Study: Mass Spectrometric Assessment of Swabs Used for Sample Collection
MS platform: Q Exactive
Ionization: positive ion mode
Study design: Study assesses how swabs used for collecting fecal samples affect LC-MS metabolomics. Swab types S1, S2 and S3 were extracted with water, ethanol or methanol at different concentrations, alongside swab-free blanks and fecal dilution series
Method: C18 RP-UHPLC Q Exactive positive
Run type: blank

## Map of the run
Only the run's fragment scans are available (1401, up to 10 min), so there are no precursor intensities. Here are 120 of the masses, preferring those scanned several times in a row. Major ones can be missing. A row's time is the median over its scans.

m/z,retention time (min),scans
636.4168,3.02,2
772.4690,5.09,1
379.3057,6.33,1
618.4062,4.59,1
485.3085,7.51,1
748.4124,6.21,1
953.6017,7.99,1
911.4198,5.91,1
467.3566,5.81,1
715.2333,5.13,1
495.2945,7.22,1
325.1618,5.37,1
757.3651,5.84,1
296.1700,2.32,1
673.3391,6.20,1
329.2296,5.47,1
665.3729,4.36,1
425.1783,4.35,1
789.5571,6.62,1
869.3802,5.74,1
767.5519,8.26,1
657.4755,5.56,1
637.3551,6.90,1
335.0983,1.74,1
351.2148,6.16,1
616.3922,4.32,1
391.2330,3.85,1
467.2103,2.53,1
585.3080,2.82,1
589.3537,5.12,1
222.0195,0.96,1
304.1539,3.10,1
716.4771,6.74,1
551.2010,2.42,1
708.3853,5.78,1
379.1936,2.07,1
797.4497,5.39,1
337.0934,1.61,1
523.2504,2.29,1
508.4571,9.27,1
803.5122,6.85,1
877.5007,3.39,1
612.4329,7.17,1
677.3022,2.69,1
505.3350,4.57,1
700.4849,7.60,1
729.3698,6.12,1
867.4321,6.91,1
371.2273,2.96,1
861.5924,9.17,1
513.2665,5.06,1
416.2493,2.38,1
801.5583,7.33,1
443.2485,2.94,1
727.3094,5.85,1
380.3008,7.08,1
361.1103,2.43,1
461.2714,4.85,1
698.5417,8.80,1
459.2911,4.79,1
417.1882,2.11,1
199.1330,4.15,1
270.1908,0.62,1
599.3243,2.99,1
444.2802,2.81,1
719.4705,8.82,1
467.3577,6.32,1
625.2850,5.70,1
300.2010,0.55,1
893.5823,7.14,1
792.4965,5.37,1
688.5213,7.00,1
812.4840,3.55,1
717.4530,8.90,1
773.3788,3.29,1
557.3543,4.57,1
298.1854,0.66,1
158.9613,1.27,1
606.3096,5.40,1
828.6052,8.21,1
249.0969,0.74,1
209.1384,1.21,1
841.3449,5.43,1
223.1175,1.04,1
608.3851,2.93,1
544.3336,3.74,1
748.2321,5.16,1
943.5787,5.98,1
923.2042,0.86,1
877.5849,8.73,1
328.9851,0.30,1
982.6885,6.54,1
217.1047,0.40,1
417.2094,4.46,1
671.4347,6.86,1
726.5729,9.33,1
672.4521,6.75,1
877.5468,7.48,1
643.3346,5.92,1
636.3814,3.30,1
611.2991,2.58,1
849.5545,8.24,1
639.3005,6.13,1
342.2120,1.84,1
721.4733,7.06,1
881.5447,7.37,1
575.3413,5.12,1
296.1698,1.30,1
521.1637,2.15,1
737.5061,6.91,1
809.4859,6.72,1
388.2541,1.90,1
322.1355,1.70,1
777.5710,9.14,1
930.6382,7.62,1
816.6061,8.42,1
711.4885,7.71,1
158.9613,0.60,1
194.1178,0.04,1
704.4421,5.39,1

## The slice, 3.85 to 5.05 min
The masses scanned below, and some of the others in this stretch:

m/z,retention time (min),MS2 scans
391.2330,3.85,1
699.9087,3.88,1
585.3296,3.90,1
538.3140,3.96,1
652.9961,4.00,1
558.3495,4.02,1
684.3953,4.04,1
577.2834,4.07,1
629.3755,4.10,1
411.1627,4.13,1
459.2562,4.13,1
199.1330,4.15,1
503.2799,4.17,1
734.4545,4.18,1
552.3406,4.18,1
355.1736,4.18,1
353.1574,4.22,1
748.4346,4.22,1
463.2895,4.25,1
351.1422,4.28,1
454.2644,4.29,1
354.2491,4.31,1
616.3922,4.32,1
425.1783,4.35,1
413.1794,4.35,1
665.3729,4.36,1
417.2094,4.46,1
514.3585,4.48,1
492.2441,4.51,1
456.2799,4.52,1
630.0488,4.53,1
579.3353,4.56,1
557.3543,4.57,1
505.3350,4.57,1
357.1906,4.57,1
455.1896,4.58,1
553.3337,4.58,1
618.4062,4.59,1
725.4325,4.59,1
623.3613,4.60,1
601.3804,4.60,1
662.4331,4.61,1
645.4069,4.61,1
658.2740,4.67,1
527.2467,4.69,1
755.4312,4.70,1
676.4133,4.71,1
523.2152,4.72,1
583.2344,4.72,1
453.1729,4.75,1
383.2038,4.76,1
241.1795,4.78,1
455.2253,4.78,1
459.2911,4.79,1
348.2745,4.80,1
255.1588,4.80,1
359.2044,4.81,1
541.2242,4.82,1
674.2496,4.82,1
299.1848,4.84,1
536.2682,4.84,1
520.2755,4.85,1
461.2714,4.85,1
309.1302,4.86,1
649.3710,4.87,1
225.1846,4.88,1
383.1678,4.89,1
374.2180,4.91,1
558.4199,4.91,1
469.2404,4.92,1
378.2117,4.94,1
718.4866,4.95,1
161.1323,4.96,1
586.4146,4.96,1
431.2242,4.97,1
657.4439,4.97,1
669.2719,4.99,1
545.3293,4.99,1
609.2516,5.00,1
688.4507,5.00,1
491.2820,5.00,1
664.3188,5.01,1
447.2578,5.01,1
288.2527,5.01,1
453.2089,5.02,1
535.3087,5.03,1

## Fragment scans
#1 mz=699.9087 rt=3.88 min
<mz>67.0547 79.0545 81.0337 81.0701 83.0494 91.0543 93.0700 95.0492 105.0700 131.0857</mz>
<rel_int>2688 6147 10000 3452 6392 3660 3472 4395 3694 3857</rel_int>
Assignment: Small ions: 131.0857 C10H11+, 105.0700 C8H9+, 95.0492 C6H7O+, 93.0700 C7H9+, 91.0543 C7H7+, 83.0494 C5H7O+, 81.0701 C6H9+, 81.0337 C5H5O+, 79.0545 C6H7+, 67.0547 C5H7+. Often a marker: 91.0543 (benzyl or tropylium); isomers are possible.

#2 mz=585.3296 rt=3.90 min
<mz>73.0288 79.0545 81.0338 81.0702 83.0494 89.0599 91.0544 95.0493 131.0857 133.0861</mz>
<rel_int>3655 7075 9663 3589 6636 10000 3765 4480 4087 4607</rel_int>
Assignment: Candidate ion formulas, none certain: C27H53O11S+, score 0.68; C29H50N2O8P+, score 0.08. The first would be C27H52O11S as [M+H]+. If C27H53O11S+: fragments: 131.0857 C10H11+, 95.0493 C6H7O+, 91.0544 C7H7+, 89.0599 C4H9O2+, 83.0494 C5H7O+, 81.0702 C6H9+, 81.0338 C5H5O+, 79.0545 C6H7+, 73.0288 C3H5O2+.

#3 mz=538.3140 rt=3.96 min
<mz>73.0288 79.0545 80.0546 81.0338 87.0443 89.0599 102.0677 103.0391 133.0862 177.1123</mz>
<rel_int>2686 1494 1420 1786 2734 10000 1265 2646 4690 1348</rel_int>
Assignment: Candidate ion formulas, none certain: C25H49NO9P+, score 0.58. The first would be C25H48NO9P as [M+H]+. If C25H49NO9P+: fragment formulas: 103.0391 C4H7O3+, 89.0599 C4H9O2+, 87.0443 C4H7O2+, 81.0338 C5H5O+, 79.0545 C6H7+, 73.0288 C3H5O2+.

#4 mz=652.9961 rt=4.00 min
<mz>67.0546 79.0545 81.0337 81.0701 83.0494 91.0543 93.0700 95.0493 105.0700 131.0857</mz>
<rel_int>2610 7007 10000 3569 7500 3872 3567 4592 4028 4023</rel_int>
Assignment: Small ions: 131.0857 C10H11+, 105.0700 C8H9+, 95.0493 C6H7O+, 93.0700 C7H9+, 91.0543 C7H7+, 83.0494 C5H7O+, 81.0701 C6H9+, 81.0337 C5H5O+, 79.0545 C6H7+, 67.0546 C5H7+. Often a marker: 91.0543 (benzyl or tropylium); isomers are possible.

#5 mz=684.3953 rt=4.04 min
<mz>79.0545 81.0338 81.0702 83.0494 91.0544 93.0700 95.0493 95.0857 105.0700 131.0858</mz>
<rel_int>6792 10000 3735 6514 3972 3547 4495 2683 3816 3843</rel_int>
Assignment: Ion formula probably C35H58NO12+. Estimated probability 0.71.
Fragment ions: 79.0545 C6H7+ | 81.0338 C5H5O+ | 81.0702 C6H9+ | 83.0494 C5H7O+ | 91.0544 C7H7+ | 93.0700 C7H9+ | 95.0493 C6H7O+ | 95.0857 C7H11+ | 105.0700 C8H9+ | 131.0858 C10H11+

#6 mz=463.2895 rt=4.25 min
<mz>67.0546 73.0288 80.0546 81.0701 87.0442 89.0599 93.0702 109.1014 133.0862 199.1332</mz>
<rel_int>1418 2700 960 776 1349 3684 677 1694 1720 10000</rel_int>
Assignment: Candidate ion formulas, none certain: C23H43O9+, score 0.73. The first would be C23H42O9 as [M+H]+. If C23H43O9+: fragments: 199.1332 C11H19O3+, 109.1014 C8H13+, 93.0702 C7H9+, 89.0599 C4H9O2+, 87.0442 C4H7O2+, 81.0701 C6H9+, 73.0288 C3H5O2+, 67.0546 C5H7+.

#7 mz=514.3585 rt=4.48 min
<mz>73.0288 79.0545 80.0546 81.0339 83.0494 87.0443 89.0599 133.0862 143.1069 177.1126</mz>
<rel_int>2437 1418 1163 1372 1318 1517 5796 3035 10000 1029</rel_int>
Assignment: Likely formula C24H48O10 ([M+NH4]+, ion C24H52NO10+). Estimated probability 0.91.
Chance of each structure for C24H48O10 [M+NH4]+: CCCCCC(=O)OCCOCCOCCOCCOCCOCCOCCOCCOCC: 30% | other: 70%
Fragment ions: 73.0288 C3H5O2+ | 79.0545 C6H7+ | 81.0339 C5H5O+ | 83.0494 C5H7O+ | 87.0443 C4H7O2+ | 89.0599 C4H9O2+ | 143.1069 C8H15O2+

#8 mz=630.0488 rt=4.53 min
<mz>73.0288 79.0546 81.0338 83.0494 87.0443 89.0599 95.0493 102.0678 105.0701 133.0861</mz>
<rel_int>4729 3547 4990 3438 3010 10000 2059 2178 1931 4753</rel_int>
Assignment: Small ions: 105.0701 C8H9+, 95.0493 C6H7O+, 89.0599 C4H9O2+, 87.0443 C4H7O2+, 83.0494 C5H7O+, 81.0338 C5H5O+, 79.0546 C6H7+, 73.0288 C3H5O2+. Often a marker: 89.0599 (polyethylene glycol unit); isomers are possible.

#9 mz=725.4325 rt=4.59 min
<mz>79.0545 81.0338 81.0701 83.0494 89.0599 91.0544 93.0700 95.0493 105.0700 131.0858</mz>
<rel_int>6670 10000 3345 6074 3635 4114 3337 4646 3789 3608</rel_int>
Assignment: Candidate ion formulas, none certain: C35H65O15+, score 0.73. The first would be C35H64O15 as [M+H]+. If C35H65O15+: fragments: 131.0858 C10H11+, 105.0700 C8H9+, 95.0493 C6H7O+, 93.0700 C7H9+, 91.0544 C7H7+, 89.0599 C4H9O2+, 83.0494 C5H7O+, 81.0701 C6H9+, 81.0338 C5H5O+, 79.0545 C6H7+.

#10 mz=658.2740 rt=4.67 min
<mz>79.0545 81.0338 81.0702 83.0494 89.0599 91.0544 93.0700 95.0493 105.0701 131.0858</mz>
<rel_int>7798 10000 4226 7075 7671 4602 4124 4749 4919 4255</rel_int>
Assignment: Small ions: 131.0858 C10H11+, 105.0701 C8H9+, 95.0493 C6H7O+, 93.0700 C7H9+, 91.0544 C7H7+, 89.0599 C4H9O2+, 83.0494 C5H7O+, 81.0702 C6H9+, 81.0338 C5H5O+, 79.0545 C6H7+. Often a marker: 91.0544 (benzyl or tropylium), 89.0599 (polyethylene glycol unit); isomers are possible.

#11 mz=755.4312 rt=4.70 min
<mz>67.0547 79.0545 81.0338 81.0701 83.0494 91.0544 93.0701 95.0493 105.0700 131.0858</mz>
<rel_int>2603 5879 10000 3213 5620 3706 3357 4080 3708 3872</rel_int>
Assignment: Small ions: 131.0858 C10H11+, 105.0700 C8H9+, 95.0493 C6H7O+, 93.0701 C7H9+, 91.0544 C7H7+, 83.0494 C5H7O+, 81.0701 C6H9+, 81.0338 C5H5O+, 79.0545 C6H7+, 67.0547 C5H7+. Often a marker: 91.0544 (benzyl or tropylium); isomers are possible.

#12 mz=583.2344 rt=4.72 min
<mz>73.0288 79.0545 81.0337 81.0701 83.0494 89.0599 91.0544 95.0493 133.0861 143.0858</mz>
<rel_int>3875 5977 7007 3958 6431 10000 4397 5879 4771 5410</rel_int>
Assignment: Ion formula probably C26H40NaO13+. A better scan would help confirm this. Estimated probability 0.67.
Fragment ions: 73.0288 C3H5O2+ | 79.0545 C6H7+ | 81.0337 C5H5O+ | 81.0701 C6H9+ | 83.0494 C5H7O+ | 89.0599 C4H9O2+ | 91.0544 C7H7+ | 95.0493 C6H7O+ | 143.0858 C11H11+

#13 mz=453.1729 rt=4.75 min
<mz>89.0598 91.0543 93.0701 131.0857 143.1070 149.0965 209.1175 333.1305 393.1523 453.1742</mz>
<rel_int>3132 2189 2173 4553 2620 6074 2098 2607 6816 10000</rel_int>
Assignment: Likely formula C20H30O10 ([M+Na]+, ion C20H30NaO10+). Estimated probability 0.92. Class: Carboxylic acids and derivatives.
Chance of each structure for C20H30O10 [M+Na]+: CC(=O)OC(C)CC(CC(CC1CC(OC(C)=O)CC(=O)O1)OC(C)=O)OC(C)=O: 24% | CC(=O)OCC1C(COC(C)=O)C(COC(C)=O)C(COC(C)=O)C1COC(C)=O: 8% | other: 68%
Fragment ions: 89.0598 C4H9O2+ | 91.0543 C7H7+ | 93.0701 C7H9+ | 131.0857 C10H11+ | 143.1070 C8H15O2+ | 149.0965 C10H13O+ | 209.1175 C12H17O3+ | 333.1305 C16H22NaO6+ | 393.1523 C18H26NaO8+ (C2H4O2 lost) | 453.1742 C20H30NaO10+ (precursor)

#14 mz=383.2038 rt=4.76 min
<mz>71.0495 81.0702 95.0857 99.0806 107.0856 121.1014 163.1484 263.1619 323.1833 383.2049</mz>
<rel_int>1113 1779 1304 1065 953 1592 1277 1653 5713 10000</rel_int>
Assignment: Likely formula C18H32O7 ([M+Na]+, ion C18H32NaO7+). Estimated probability 0.94.
Fragment ions: 71.0495 C4H7O+ | 81.0702 C6H9+ | 95.0857 C7H11+ | 99.0806 C6H11O+ | 107.0856 C8H11+ | 121.1014 C9H13+ | 163.1484 C12H19+ | 263.1619 C14H24NaO3+ | 323.1833 C16H28NaO5+ (C2H4O2 lost) | 383.2049 C18H32NaO7+ (precursor)

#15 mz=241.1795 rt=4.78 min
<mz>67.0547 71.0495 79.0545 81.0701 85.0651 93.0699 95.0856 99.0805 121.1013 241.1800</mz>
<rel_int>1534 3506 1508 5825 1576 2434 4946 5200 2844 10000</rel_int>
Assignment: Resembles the [M+H-H2O]+ spectrum of 12-Hydroxy lauric acid (O=C(O)CCCCCCCCCCCO, m/z 199.1693); the precursor differs by +C2H2O. Ion formula C14H25O3+. The formula is firmer than the structure.
Fragment ions: 67.0547 C5H7+ | 71.0495 C4H7O+ | 79.0545 C6H7+ | 81.0701 C6H9+ | 85.0651 C5H9O+ | 93.0699 C7H9+ | 95.0856 C7H11+ | 99.0805 C6H11O+ | 121.1013 C9H13+ | 241.1800 C14H25O3+ (precursor)

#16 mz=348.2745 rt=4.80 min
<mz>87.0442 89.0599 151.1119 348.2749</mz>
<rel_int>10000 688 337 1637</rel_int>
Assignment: Ion formula probably C18H38NO5+. Estimated probability 0.58.
Fragment ions: 87.0442 C4H7O2+ | 348.2749 C18H38NO5+ (precursor)

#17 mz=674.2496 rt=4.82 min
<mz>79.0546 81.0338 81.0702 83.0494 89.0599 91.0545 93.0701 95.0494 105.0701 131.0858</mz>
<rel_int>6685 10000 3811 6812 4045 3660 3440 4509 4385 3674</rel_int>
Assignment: Formula only (level 4): ion C26H44NO19+; adduct uncertain.
Fragment ions: 79.0546 C6H7+ | 81.0338 C5H5O+ | 81.0702 C6H9+ | 83.0494 C5H7O+ | 89.0599 C4H9O2+ | 91.0545 C7H7+ | 93.0701 C7H9+ | 95.0494 C6H7O+ | 105.0701 C8H9+ | 131.0858 C10H11+

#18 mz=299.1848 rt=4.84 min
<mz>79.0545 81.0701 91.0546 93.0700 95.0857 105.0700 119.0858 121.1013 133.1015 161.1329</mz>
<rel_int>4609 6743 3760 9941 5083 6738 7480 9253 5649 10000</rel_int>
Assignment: Likely formula C16H26O5 ([M+H]+, ion C16H27O5+). Estimated probability 0.73.
Fragment ions: 79.0545 C6H7+ | 81.0701 C6H9+ | 91.0546 C7H7+ | 93.0700 C7H9+ | 95.0857 C7H11+ | 105.0700 C8H9+ | 119.0858 C9H11+ | 121.1013 C9H13+ | 161.1329 C12H17+

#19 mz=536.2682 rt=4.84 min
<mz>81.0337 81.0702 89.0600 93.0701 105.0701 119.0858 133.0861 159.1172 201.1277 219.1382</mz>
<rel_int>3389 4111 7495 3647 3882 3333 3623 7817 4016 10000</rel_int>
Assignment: Likely formula C24H38O12 ([M+NH4]+, ion C24H42NO12+). Estimated probability 0.93.
Fragment ions: 81.0337 C5H5O+ | 81.0702 C6H9+ | 89.0600 C4H9O2+ | 93.0701 C7H9+ | 105.0701 C8H9+ | 119.0858 C9H11+ | 159.1172 C12H15+ | 201.1277 C14H17O+ | 219.1382 C14H19O2+

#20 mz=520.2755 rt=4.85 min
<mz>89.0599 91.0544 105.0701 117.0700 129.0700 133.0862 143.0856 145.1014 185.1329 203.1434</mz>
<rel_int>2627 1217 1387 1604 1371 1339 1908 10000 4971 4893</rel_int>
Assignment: Likely formula C24H38O11 ([M+NH4]+, ion C24H42NO11+). Estimated probability 0.93.
Fragment ions: 89.0599 C4H9O2+ | 91.0544 C7H7+ | 105.0701 C8H9+ | 117.0700 C9H9+ | 129.0700 C10H9+ | 143.0856 C11H11+ | 145.1014 C11H13+ | 185.1329 C14H17+ | 203.1434 C14H19O+

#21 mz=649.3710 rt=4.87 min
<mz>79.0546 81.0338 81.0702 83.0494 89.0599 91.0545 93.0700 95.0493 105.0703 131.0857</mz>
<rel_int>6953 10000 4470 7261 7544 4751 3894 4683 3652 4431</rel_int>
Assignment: Candidate ion formulas, none certain: C32H58O11P+, score 0.30; C39H53O8+, score 0.14; C37H54NaO8+, score 0.11. Small ions: 131.0857 C10H11+, 105.0703 C8H9+, 95.0493 C6H7O+, 93.0700 C7H9+, 91.0545 C7H7+, 89.0599 C4H9O2+, 83.0494 C5H7O+, 81.0702 C6H9+, 81.0338 C5H5O+, 79.0546 C6H7+. Often a marker: 91.0545 (benzyl or tropylium), 89.0599 (polyethylene glycol unit); isomers are possible.

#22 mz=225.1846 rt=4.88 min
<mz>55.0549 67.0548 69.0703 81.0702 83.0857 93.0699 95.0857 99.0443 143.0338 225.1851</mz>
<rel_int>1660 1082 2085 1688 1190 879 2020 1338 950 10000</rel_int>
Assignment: Composition C14H25O2+; not identified further. Estimated probability 1.00.
Fragment ions: 55.0549 C4H7+ | 67.0548 C5H7+ | 69.0703 C5H9+ | 81.0702 C6H9+ | 83.0857 C6H11+ | 93.0699 C7H9+ | 95.0857 C7H11+ | 99.0443 C5H7O2+ | 225.1851 C14H25O2+ (precursor)

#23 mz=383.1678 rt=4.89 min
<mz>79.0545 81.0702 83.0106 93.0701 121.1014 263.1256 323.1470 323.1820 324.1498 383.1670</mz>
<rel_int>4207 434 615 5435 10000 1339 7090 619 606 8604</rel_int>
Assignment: Likely formula C17H28O8 ([M+Na]+, ion C17H28NaO8+). Estimated probability 0.96. Class: Carboxylic acids and derivatives.
Chance of each structure for C17H28O8 [M+Na]+: 4,6,8-triacetyloxynonan-2-yl acetate, CC(=O)OC(C)CC(CC(CC(C)OC(C)=O)OC(C)=O)OC(C)=O: 6% | [(2R,3R,4R,5S)-3,4,5-triacetyloxynonan-2-yl] acetate, CCCCC(OC(C)=O)C(OC(C)=O)C(OC(C)=O)C(C)OC(C)=O: 4% | other: 90%
Fragment ions: 79.0545 C6H7+ | 81.0702 C6H9+ | 83.0106 C2H4NaO2+ | 93.0701 C7H9+ | 121.1014 C9H13+ | 263.1256 C13H20NaO4+ | 323.1470 C15H24NaO6+ (C2H4O2 lost) | 383.1670 C17H28NaO8+ (precursor)

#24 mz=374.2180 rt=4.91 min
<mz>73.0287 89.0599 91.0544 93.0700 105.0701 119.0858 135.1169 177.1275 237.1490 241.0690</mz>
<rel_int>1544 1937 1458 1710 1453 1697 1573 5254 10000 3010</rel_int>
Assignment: Likely formula C18H28O7 ([M+NH4]+, ion C18H32NO7+). Estimated probability 0.98.
Fragment ions: 73.0287 C3H5O2+ | 89.0599 C4H9O2+ | 91.0544 C7H7+ | 93.0700 C7H9+ | 105.0701 C8H9+ | 119.0858 C9H11+ | 135.1169 C10H15+ | 177.1275 C12H17O+ | 237.1490 C14H21O3+

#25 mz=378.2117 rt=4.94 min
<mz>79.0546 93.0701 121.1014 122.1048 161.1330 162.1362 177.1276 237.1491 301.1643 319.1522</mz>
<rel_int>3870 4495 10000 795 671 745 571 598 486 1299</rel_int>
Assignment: Elutes with scan 23, and the two masses fit one molecule, C17H28O8, as [M+Na]+ there and [M+NH4]+ here. The ion is then C17H32NO8+.
Chance of each structure for C17H28O8 [M+NH4]+: 4,6,8-triacetyloxynonan-2-yl acetate, CC(=O)OC(C)CC(CC(CC(C)OC(C)=O)OC(C)=O)OC(C)=O: 21% | [5-acetyloxy-3,3-bis(2-acetyloxyethyl)pentyl] acetate, CC(=O)OCCC(CCOC(C)=O)(CCOC(C)=O)CCOC(C)=O: 14% | [(2R,3R,4R,5S)-3,4,5-triacetyloxynonan-2-yl] acetate, CCCCC(OC(C)=O)C(OC(C)=O)C(OC(C)=O)C(C)OC(C)=O: 6% | other: 59%
Fragment ions: 79.0546 C6H7+ | 93.0701 C7H9+ | 121.1014 C9H13+ | 161.1330 C12H17+ | 177.1276 C12H17O+ | 237.1491 C14H21O3+ | 301.1643 C15H25O6+ (C2H7NO2 lost)

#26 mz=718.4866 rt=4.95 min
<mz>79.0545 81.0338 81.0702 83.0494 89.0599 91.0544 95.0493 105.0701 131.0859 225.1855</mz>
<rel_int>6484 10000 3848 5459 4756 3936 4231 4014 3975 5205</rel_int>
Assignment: Candidate ion formulas, none certain: C41H68NO9+, score 0.19. Small ions: 131.0859 C10H11+, 105.0701 C8H9+, 95.0493 C6H7O+, 91.0544 C7H7+, 89.0599 C4H9O2+, 83.0494 C5H7O+, 81.0702 C6H9+, 81.0338 C5H5O+, 79.0545 C6H7+. Often a marker: 91.0544 (benzyl or tropylium), 89.0599 (polyethylene glycol unit); isomers are possible.

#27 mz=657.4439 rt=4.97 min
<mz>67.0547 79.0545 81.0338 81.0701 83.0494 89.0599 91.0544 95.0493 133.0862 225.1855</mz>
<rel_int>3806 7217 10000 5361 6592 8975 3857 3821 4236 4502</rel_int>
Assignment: Candidate ion formulas, none certain: C32H65O13+, score 0.24. Small ions: 95.0493 C6H7O+, 91.0544 C7H7+, 89.0599 C4H9O2+, 83.0494 C5H7O+, 81.0701 C6H9+, 81.0338 C5H5O+, 79.0545 C6H7+, 67.0547 C5H7+. Often a marker: 91.0544 (benzyl or tropylium), 89.0599 (polyethylene glycol unit); isomers are possible.

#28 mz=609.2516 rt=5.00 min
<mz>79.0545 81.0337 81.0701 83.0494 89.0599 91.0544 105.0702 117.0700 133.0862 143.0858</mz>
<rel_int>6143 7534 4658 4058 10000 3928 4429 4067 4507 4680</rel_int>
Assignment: Ion formula probably C28H42NaO13+. Estimated probability 0.61.
Fragment ions: 79.0545 C6H7+ | 81.0337 C5H5O+ | 81.0701 C6H9+ | 83.0494 C5H7O+ | 89.0599 C4H9O2+ | 91.0544 C7H7+ | 105.0702 C8H9+ | 117.0700 C9H9+ | 143.0858 C11H11+

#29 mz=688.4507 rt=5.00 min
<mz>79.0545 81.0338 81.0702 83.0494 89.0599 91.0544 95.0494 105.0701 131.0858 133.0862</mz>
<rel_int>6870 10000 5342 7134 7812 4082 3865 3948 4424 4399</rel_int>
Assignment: Ion formula probably C32H66NO14+. Another ion of the same compound would help confirm this. Estimated probability 0.61.
Fragment ions: 79.0545 C6H7+ | 81.0338 C5H5O+ | 81.0702 C6H9+ | 83.0494 C5H7O+ | 89.0599 C4H9O2+ | 91.0544 C7H7+ | 95.0494 C6H7O+ | 105.0701 C8H9+ | 131.0858 C10H11+

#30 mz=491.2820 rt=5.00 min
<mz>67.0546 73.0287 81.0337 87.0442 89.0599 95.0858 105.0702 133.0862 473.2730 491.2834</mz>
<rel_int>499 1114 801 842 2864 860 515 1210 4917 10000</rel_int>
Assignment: Mass differences fit H2O to 473.2730. Small ions: 105.0702 C8H9+, 95.0858 C7H11+, 89.0599 C4H9O2+, 87.0442 C4H7O2+, 81.0337 C5H5O+, 73.0287 C3H5O2+, 67.0546 C5H7+. Often a marker: 89.0599 (polyethylene glycol unit); isomers are possible.

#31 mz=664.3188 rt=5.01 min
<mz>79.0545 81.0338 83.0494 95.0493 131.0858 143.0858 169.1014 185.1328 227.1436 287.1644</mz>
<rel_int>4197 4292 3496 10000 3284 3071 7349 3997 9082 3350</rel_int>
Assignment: Likely formula C30H46O15 ([M+NH4]+, ion C30H50NO15+). Estimated probability 0.90.
Fragment ions: 79.0545 C6H7+ | 81.0338 C5H5O+ | 83.0494 C5H7O+ | 95.0493 C6H7O+ | 131.0858 C10H11+ | 143.0858 C11H11+ | 169.1014 C13H13+ | 185.1328 C14H17+ | 227.1436 C16H19O+ | 287.1644 C18H23O3+

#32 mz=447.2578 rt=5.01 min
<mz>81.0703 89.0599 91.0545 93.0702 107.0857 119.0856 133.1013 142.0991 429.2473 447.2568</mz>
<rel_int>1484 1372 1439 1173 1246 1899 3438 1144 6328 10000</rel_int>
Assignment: Ion formula probably C22H39O9+.
Fragment ions: 81.0703 C6H9+ | 89.0599 C4H9O2+ | 91.0545 C7H7+ | 93.0702 C7H9+ | 107.0857 C8H11+ | 119.0856 C9H11+ | 429.2473 C22H37O8+ (H2O lost) | 447.2568 C22H39O9+ (precursor)

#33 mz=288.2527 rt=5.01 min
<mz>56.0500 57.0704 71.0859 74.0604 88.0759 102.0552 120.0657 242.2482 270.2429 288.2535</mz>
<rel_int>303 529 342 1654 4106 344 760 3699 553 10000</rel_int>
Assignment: Likely formula C16H33NO3 ([M+H]+, ion C16H34NO3+). Estimated probability 0.96.
Chance of each structure for C16H33NO3 [M+H]+: 2-[dodecyl(2-hydroxyethyl)amino]acetic acid, CCCCCCCCCCCCN(CCO)CC(=O)O: 25% | other: 75%
Fragment ions: 56.0500 C3H6N+ | 57.0704 C4H9+ | 71.0859 C5H11+ | 74.0604 C3H8NO+ | 88.0759 C4H10NO+ | 102.0552 C4H8NO2+ | 120.0657 C4H10NO3+ | 242.2482 C15H32NO+ (CH2O2 lost) | 270.2429 C16H32NO2+ (H2O lost) | 288.2535 C16H34NO3+ (precursor)

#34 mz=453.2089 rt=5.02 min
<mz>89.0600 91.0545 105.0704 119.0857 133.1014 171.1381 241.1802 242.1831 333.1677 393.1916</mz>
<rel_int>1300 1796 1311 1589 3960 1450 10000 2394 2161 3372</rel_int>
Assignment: Candidate ion formulas, none certain: C21H34NaO9+, score 0.29. Small ions: 171.1381 C10H19O2+, 119.0857 C9H11+, 105.0704 C8H9+, 91.0545 C7H7+, 89.0600 C4H9O2+. Often a marker: 91.0545 (benzyl or tropylium); isomers are possible.

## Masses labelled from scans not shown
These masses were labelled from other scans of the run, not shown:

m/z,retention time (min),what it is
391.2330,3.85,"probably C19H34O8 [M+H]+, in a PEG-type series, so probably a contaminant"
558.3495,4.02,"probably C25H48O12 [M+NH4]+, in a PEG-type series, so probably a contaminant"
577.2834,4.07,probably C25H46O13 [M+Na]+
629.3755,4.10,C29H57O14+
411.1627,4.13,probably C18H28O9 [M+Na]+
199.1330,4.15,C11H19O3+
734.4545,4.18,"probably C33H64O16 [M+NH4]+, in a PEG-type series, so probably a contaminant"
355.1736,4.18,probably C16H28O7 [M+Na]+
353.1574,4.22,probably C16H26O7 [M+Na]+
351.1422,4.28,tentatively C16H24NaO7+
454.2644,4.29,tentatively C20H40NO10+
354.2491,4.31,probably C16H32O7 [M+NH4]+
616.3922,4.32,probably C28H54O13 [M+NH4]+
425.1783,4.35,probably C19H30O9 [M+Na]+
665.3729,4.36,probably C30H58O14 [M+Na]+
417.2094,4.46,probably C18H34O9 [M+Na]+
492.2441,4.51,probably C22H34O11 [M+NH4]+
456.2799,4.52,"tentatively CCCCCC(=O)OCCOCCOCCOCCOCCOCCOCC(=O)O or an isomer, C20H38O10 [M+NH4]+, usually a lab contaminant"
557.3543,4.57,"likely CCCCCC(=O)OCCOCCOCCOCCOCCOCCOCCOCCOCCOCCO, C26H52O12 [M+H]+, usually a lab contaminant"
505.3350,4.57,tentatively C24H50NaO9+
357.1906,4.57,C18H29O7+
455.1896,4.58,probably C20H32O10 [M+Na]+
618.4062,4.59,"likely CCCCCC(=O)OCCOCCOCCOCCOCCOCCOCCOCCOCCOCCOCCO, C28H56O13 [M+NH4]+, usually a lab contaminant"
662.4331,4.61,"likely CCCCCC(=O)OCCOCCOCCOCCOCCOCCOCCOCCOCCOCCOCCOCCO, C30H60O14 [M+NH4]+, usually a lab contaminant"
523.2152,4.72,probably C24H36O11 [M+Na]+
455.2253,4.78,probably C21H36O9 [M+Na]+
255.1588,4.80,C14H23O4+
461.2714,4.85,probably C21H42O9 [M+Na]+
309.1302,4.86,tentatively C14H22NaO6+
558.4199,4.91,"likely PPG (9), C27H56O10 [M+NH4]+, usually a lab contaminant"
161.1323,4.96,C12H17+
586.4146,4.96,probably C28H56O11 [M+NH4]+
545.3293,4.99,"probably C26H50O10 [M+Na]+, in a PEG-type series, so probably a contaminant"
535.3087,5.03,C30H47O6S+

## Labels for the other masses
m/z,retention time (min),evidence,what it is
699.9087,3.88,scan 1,not assigned
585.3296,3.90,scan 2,not assigned
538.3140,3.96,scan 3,not assigned
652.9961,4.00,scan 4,not assigned
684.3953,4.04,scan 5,tentatively C35H58NO12+
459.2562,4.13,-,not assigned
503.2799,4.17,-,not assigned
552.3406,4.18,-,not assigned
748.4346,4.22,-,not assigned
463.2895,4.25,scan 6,not assigned
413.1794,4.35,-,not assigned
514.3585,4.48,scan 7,probably C24H48O10 [M+NH4]+
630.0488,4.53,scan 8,not assigned
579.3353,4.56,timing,"probably [M+Na]+ of the molecule that gives 557.3543 (likely CCCCCC(=O)OCCOCCOCCOCCOCCOCCOCCOCCOCCOCCO), usually a lab contaminant"
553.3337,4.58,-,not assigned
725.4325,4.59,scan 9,not assigned
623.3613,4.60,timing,"probably [M+Na]+ of the molecule that gives 618.4062 (likely CCCCCC(=O)OCCOCCOCCOCCOCCOCCOCCOCCOCCOCCOCCO), usually a lab contaminant"
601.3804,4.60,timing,"probably [M+H]+ of the molecule that gives 618.4062 (likely CCCCCC(=O)OCCOCCOCCOCCOCCOCCOCCOCCOCCOCCOCCO), usually a lab contaminant"
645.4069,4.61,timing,"probably [M+H]+ of the molecule that gives 662.4331 (C30H60O14), usually a lab contaminant"
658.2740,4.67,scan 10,not assigned
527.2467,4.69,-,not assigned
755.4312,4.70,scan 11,not assigned
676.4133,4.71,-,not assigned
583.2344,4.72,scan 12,tentatively C26H40NaO13+
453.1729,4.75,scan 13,probably C20H30O10 [M+Na]+
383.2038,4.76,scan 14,probably C18H32O7 [M+Na]+
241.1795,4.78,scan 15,C14H25O3+
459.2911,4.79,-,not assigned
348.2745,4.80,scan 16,tentatively C18H38NO5+
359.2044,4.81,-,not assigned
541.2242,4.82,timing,probably [M+Na]+ of the molecule that gives 536.2682 (C24H38O12)
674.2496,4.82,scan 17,C26H44NO19+
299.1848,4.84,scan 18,probably C16H26O5 [M+H]+
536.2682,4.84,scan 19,probably C24H38O12 [M+NH4]+
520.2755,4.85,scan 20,probably C24H38O11 [M+NH4]+
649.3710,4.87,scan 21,not assigned
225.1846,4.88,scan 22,C14H25O2+
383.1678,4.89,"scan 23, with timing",probably [M+Na]+ of the molecule that gives 378.2117 (C17H28O8)
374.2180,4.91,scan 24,probably C18H28O7 [M+NH4]+
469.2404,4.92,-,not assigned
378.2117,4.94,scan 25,probably C17H28O8 [M+NH4]+
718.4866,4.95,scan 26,not assigned
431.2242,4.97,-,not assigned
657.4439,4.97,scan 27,not assigned
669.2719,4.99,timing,probably [M+Na]+ of the molecule that gives 664.3188 (C30H46O15)
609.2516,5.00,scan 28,tentatively C28H42NaO13+
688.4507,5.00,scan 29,tentatively C32H66NO14+
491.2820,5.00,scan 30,not assigned
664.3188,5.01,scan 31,probably C30H46O15 [M+NH4]+
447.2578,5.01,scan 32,tentatively C22H39O9+
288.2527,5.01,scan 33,probably C16H33NO3 [M+H]+
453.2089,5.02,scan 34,not assigned

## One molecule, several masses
- At 4.57 min, 2 masses probably come from one molecule, likely CCCCCC(=O)OCCOCCOCCOCCOCCOCCOCCOCCOCCOCCO (C26H52O12), usually a lab contaminant: 557.3543 [M+H]+ and 579.3353 [M+Na]+.
- At 4.59 min, 3 masses probably come from one molecule, likely CCCCCC(=O)OCCOCCOCCOCCOCCOCCOCCOCCOCCOCCOCCO (C28H56O13), usually a lab contaminant: 618.4062 [M+NH4]+, 601.3804 [M+H]+ and 623.3613 [M+Na]+.
- At 4.61 min, 2 masses probably come from one molecule, likely CCCCCC(=O)OCCOCCOCCOCCOCCOCCOCCOCCOCCOCCOCCOCCO (C30H60O14), usually a lab contaminant: 662.4331 [M+NH4]+ and 645.4069 [M+H]+.
- At 4.84 min, 2 masses probably come from one molecule, C24H38O12: 536.2682 [M+NH4]+ and 541.2242 [M+Na]+.
- At 4.94 min, 2 masses probably come from one molecule, C17H28O8: 378.2117 [M+NH4]+ and 383.1678 [M+Na]+.
- At 5.01 min, 2 masses probably come from one molecule, C30H46O15: 664.3188 [M+NH4]+ and 669.2719 [M+Na]+.